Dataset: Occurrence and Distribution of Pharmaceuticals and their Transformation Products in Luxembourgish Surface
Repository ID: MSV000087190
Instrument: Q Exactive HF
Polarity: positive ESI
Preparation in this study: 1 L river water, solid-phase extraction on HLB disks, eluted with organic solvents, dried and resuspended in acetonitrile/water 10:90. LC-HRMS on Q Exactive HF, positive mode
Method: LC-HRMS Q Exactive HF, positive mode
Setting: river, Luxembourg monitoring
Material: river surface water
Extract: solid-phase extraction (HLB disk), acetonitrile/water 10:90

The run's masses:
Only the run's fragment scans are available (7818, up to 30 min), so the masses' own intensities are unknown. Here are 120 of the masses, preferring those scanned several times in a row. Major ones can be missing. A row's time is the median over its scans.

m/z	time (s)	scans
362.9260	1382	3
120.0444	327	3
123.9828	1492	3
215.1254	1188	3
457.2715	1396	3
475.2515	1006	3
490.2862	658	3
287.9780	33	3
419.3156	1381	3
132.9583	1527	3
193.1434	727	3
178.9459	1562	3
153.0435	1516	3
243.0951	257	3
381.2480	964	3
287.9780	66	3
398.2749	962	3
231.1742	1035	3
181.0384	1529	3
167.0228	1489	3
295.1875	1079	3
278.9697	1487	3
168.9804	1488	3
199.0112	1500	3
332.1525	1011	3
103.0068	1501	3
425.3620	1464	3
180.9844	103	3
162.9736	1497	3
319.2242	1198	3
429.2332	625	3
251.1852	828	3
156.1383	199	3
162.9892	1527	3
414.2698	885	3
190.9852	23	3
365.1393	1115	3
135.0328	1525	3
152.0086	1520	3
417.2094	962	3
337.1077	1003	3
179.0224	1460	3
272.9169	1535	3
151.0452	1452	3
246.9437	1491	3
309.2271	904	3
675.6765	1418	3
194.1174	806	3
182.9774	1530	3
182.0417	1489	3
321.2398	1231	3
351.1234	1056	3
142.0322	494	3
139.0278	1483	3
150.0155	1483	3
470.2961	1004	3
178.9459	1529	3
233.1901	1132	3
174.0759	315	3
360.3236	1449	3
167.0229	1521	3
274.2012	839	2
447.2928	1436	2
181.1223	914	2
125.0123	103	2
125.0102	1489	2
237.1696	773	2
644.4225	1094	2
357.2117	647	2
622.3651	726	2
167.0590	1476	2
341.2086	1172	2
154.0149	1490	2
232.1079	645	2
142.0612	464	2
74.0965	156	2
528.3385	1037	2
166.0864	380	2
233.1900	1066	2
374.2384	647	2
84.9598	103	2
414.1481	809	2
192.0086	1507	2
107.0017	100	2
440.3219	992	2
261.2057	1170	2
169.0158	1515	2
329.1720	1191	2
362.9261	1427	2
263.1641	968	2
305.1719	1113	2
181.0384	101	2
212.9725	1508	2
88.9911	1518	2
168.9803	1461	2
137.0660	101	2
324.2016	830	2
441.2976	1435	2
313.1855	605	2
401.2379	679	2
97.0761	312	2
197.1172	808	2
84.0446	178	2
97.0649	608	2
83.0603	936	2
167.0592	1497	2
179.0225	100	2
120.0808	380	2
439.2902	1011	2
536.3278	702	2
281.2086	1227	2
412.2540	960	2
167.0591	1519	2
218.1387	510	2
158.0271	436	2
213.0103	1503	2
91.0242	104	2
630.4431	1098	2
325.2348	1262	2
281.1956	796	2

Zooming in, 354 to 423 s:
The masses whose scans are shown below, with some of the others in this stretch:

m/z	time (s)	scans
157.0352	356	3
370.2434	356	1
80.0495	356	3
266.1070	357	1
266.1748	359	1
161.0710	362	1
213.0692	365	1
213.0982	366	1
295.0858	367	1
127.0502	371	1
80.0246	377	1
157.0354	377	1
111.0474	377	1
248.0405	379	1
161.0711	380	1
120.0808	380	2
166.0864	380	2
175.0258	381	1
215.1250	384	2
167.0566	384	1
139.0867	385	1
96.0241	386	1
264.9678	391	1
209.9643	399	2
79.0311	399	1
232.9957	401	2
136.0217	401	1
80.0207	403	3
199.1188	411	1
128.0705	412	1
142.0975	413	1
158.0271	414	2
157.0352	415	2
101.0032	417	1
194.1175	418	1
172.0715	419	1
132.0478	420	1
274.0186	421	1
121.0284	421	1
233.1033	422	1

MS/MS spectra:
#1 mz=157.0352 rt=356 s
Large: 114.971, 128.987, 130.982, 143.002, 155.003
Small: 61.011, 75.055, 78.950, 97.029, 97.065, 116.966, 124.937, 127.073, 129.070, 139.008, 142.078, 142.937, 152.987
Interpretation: Best ion formula, uncertain: C4H13O2S2+. Another ion of the same compound would help confirm this.

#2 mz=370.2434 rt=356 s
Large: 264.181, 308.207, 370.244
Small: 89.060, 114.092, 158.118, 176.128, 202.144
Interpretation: Composition C16H36NO8+; not identified further. Estimated probability 0.98. Likely class: Benzene and substituted derivatives.
Peaks: 114.092 C6H12NO+; 202.144 C10H20NO3+; 264.181 C12H26NO5+; 308.207 C14H30NO6+; 370.244 C16H36NO8+ precursor

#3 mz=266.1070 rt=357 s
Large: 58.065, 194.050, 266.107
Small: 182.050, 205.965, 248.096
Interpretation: Ion C11H16N5OS+, likely [M+H]+ of C11H15N5OS; structure open. Estimated probability 0.75.
Ranked candidates for C11H15N5OS [M+H]+: CSc1nc(NCC=C(C)CO)c2[nH]cnc2n1 (49%); not listed (51%)
Peaks: 58.065 C3H8N+; 182.050 C6H8N5S+; 194.050 C7H8N5S+; 248.096 C11H14N5S+; 266.107 C11H16N5OS+ precursor

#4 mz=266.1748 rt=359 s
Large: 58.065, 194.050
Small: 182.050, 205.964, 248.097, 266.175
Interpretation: Best ion formula, uncertain: C15H24NO3+. Estimated probability 0.53.
Ranked candidates for C15H23NO3 [M+H]+: 3-[(dimethylamino)methyl]-4-(3-methoxyphenyl)oxan-4-ol, COc1cccc(C2(O)CCOCC2CN(C)C)c1 (13%); not listed (87%)
Peaks: 58.065 C3H8N+; 266.175 C15H24NO3+ precursor

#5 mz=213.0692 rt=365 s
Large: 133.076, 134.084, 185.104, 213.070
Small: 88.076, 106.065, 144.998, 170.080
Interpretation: Ion C9H13N2O2S+, likely [M+H]+ of C9H12N2O2S; structure open. Estimated probability 0.93.
Peaks: 133.076 C8H9N2+; 134.084 C8H10N2+•; 213.070 C9H13N2O2S+ precursor

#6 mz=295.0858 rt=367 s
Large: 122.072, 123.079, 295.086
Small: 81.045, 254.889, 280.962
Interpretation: Best ion formula, uncertain: C12H15N4O3S+. Estimated probability 0.72.
Ranked candidates for C12H14N4O3S [M+H]+: Cc1ncc(Cn2c(C)c(CC(=O)O)sc2=O)c(N)n1 (in silico) (13%); not listed (87%)
Peaks: 81.045 C4H5N2+; 122.072 C6H8N3+; 123.079 C6H9N3+•; 295.086 C12H15N4O3S+ precursor

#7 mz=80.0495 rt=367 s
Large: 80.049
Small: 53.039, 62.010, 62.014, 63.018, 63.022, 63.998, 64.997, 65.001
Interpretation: Best ion formula, uncertain: C5H6N+.

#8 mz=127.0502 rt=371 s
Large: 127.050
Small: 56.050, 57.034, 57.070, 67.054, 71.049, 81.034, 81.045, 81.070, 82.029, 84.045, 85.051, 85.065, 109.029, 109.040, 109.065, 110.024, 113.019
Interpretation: [M+H]+ of C5H6N2O2; a weak lead is Thymine, Cc1cnc(O)nc1O or something close to it. Estimated probability 0.56. Likely class: Diazines.
Ranked candidates for C5H6N2O2 [M+H]+: Thymine, Cc1cnc(O)nc1O (47%); not listed (53%)
Peaks: 56.050 C3H6N+; 57.034 C3H5O+; 71.049 C4H7O+; 81.045 C4H5N2+; 82.029 C4H4NO+; 84.045 C4H6NO+; 109.040 C5H5N2O+; 110.024 C5H4NO2+; 127.050 C5H7N2O2+ precursor

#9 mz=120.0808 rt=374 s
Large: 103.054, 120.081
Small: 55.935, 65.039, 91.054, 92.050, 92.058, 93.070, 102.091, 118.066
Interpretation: Composition C8H10N+; not identified further. Estimated probability 1.00. Likely class: Organonitrogen compounds.
Peaks: 65.039 C5H5+; 91.054 C7H7+; 92.050 C6H6N+; 93.070 C7H9+; 103.054 C8H7+; 120.081 C8H10N+ precursor

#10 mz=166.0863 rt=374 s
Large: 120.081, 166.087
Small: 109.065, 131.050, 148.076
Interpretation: C9H11NO2, seen as [M+H]+. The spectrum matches Phenylalanine, NC(Cc1ccccc1)C(=O)O (MSI level 2). (Organic acids and derivatives > Carboxylic acids and derivatives).
Peaks: 120.081 C8H10N+; 131.050 C9H7O+; 166.087 C9H12NO2+ precursor

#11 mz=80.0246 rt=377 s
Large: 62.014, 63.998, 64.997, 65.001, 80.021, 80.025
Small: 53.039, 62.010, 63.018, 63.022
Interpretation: Composition C2H7OS+; not identified further. What was isolated is the M+1 isotope of that ion.

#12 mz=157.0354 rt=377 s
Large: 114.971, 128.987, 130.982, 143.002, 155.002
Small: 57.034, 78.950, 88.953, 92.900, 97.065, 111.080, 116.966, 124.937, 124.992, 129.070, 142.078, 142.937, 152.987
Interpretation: Best ion formula, uncertain: C4H13O2S2+. Another ion of the same compound would help confirm this.

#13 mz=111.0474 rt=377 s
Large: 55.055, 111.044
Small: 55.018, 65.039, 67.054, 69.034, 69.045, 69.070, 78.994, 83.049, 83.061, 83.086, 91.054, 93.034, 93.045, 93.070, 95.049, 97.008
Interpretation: No annotation.

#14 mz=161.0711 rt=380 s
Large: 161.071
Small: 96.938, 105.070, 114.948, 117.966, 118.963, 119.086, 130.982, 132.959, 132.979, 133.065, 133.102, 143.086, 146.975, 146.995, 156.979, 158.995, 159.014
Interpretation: Best ion formula, uncertain: C9H9N2O+. The call may need more than this one scan.

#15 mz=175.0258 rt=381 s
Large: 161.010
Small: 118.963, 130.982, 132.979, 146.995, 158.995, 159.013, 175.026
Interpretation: Reads as calcium adduct ion (CaC3H12O4Na+). Estimated probability 0.62.

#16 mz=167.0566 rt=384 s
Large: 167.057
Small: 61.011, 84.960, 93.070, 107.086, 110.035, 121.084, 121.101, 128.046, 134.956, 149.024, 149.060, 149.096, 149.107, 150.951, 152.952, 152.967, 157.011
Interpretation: Best ion formula, uncertain: C6H7N4O2+. The call may need more than this one scan.

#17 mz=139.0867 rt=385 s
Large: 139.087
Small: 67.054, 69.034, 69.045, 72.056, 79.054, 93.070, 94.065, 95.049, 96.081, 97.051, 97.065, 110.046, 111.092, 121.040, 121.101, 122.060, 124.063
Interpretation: Ion C7H11N2O+, likely [M+H]+ of C7H10N2O; structure open. Estimated probability 0.86.
Peaks: 67.054 C5H7+; 69.034 C4H5O+; 69.045 C3H5N2+; 79.054 C6H7+; 94.065 C6H8N+; 95.049 C6H7O+; 96.081 C6H10N+; 97.065 C6H9O+; 111.092 C6H11N2+; 122.060 C7H8NO+; 124.063 C6H8N2O+•; 139.087 C7H11N2O+ precursor

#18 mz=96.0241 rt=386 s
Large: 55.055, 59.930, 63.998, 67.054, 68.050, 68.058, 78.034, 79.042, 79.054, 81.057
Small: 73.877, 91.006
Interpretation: Neutral losses: CH4O to 63.998.

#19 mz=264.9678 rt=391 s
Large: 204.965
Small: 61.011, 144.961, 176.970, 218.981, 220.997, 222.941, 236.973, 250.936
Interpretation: Reads as inorganic or metal-containing ion. Estimated probability 0.80.

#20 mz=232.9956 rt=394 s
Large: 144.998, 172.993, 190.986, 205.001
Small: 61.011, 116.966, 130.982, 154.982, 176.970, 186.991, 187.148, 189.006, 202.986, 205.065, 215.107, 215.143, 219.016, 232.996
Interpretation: Neutral losses: CO to 205.001, C2H2O to 190.986.

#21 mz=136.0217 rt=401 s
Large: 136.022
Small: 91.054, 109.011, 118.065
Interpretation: Composition C7H6NS+; not identified further.

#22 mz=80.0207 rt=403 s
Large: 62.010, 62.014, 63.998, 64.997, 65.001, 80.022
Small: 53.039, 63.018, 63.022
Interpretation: Neutral losses: H2O to 62.010.

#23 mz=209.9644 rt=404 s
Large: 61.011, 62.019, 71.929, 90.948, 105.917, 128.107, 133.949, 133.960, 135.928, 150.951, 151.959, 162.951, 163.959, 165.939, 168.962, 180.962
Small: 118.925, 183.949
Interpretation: Reads as inorganic or metal-containing ion. Estimated probability 0.80.

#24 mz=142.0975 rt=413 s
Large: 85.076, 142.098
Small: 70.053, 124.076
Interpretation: Composition C6H12N3O+; not identified further. Possibly formed in the source. Estimated probability 1.00.
Peaks: 85.076 C4H9N2+; 142.098 C6H12N3O+ precursor

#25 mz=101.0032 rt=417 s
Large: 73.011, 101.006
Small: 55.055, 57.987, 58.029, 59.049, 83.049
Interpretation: Composition C2H6NaOS+; not identified further. Another ion of the same compound would help confirm this.

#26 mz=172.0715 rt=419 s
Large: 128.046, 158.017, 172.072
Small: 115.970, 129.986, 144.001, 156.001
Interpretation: Best ion formula, uncertain: C6H10N3O3+. Some main peaks are unassigned, so the spectrum may be mixed.

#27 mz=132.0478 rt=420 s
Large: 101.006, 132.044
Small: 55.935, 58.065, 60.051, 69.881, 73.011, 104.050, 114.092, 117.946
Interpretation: Composition C5H10NOS+; not identified further. Estimated probability 1.00.
Peaks: 58.065 C3H8N+; 73.011 C3H5S+; 101.006 C4H5OS+

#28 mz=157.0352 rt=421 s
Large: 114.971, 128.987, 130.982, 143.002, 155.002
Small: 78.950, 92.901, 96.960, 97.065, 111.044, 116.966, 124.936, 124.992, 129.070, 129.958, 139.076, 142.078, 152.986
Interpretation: Best ion formula, uncertain: C4H13O2S2+. Another ion of the same compound would help confirm this.

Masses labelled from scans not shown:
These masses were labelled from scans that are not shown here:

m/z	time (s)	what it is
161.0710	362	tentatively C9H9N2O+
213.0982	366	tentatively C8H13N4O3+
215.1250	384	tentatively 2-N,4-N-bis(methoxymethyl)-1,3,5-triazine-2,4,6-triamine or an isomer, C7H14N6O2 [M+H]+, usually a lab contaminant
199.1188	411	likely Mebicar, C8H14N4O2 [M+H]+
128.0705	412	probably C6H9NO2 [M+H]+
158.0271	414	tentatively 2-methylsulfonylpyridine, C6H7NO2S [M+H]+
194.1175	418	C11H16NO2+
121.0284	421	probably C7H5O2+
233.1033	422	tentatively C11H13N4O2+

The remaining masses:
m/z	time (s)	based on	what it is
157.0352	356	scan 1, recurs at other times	tentatively C4H13O2S2+ (perhaps background, or a peak's tail)
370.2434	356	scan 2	C16H36NO8+
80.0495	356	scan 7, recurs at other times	tentatively C5H6N+ (perhaps background, or a peak's tail)
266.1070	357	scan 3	probably C11H15N5OS [M+H]+
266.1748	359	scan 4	tentatively C15H24NO3+
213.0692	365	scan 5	probably C9H12N2O2S [M+H]+
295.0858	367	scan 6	tentatively C12H15N4O3S+
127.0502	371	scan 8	tentatively Thymine or an isomer, C5H6N2O2 [M+H]+
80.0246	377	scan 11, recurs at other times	perhaps an isotope peak of C2H7OS+ (perhaps background, or a peak's tail)
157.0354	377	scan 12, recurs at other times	tentatively C4H13O2S2+ (perhaps background, or a peak's tail)
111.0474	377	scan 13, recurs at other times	unknown (perhaps background, or a peak's tail)
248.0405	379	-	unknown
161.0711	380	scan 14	tentatively C9H9N2O+
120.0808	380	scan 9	C8H10N+
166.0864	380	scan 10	putatively Phenylalanine, C9H11NO2 [M+H]+
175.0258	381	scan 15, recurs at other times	probably a calcium adduct ion (perhaps background, or a peak's tail)
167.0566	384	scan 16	tentatively C6H7N4O2+
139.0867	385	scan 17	probably C7H10N2O [M+H]+
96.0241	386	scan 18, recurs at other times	unknown (perhaps background, or a peak's tail)
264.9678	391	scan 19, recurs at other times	probably an inorganic or metal-containing ion (perhaps background, or a peak's tail)
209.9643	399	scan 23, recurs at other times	probably an inorganic or metal-containing ion (perhaps background, or a peak's tail)
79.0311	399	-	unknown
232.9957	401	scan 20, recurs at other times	unknown (perhaps background, or a peak's tail)
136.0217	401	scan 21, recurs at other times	probably C7H6NS+ (perhaps background, or a peak's tail)
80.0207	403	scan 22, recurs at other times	unknown (perhaps background, or a peak's tail)
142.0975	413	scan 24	C6H12N3O+
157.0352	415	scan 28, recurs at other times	tentatively C4H13O2S2+ (perhaps background, or a peak's tail)
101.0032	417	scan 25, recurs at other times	probably C2H6NaOS+ (perhaps background, or a peak's tail)
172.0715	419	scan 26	tentatively C6H10N3O3+ (the spectrum may be mixed)
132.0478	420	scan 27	C5H10NOS+
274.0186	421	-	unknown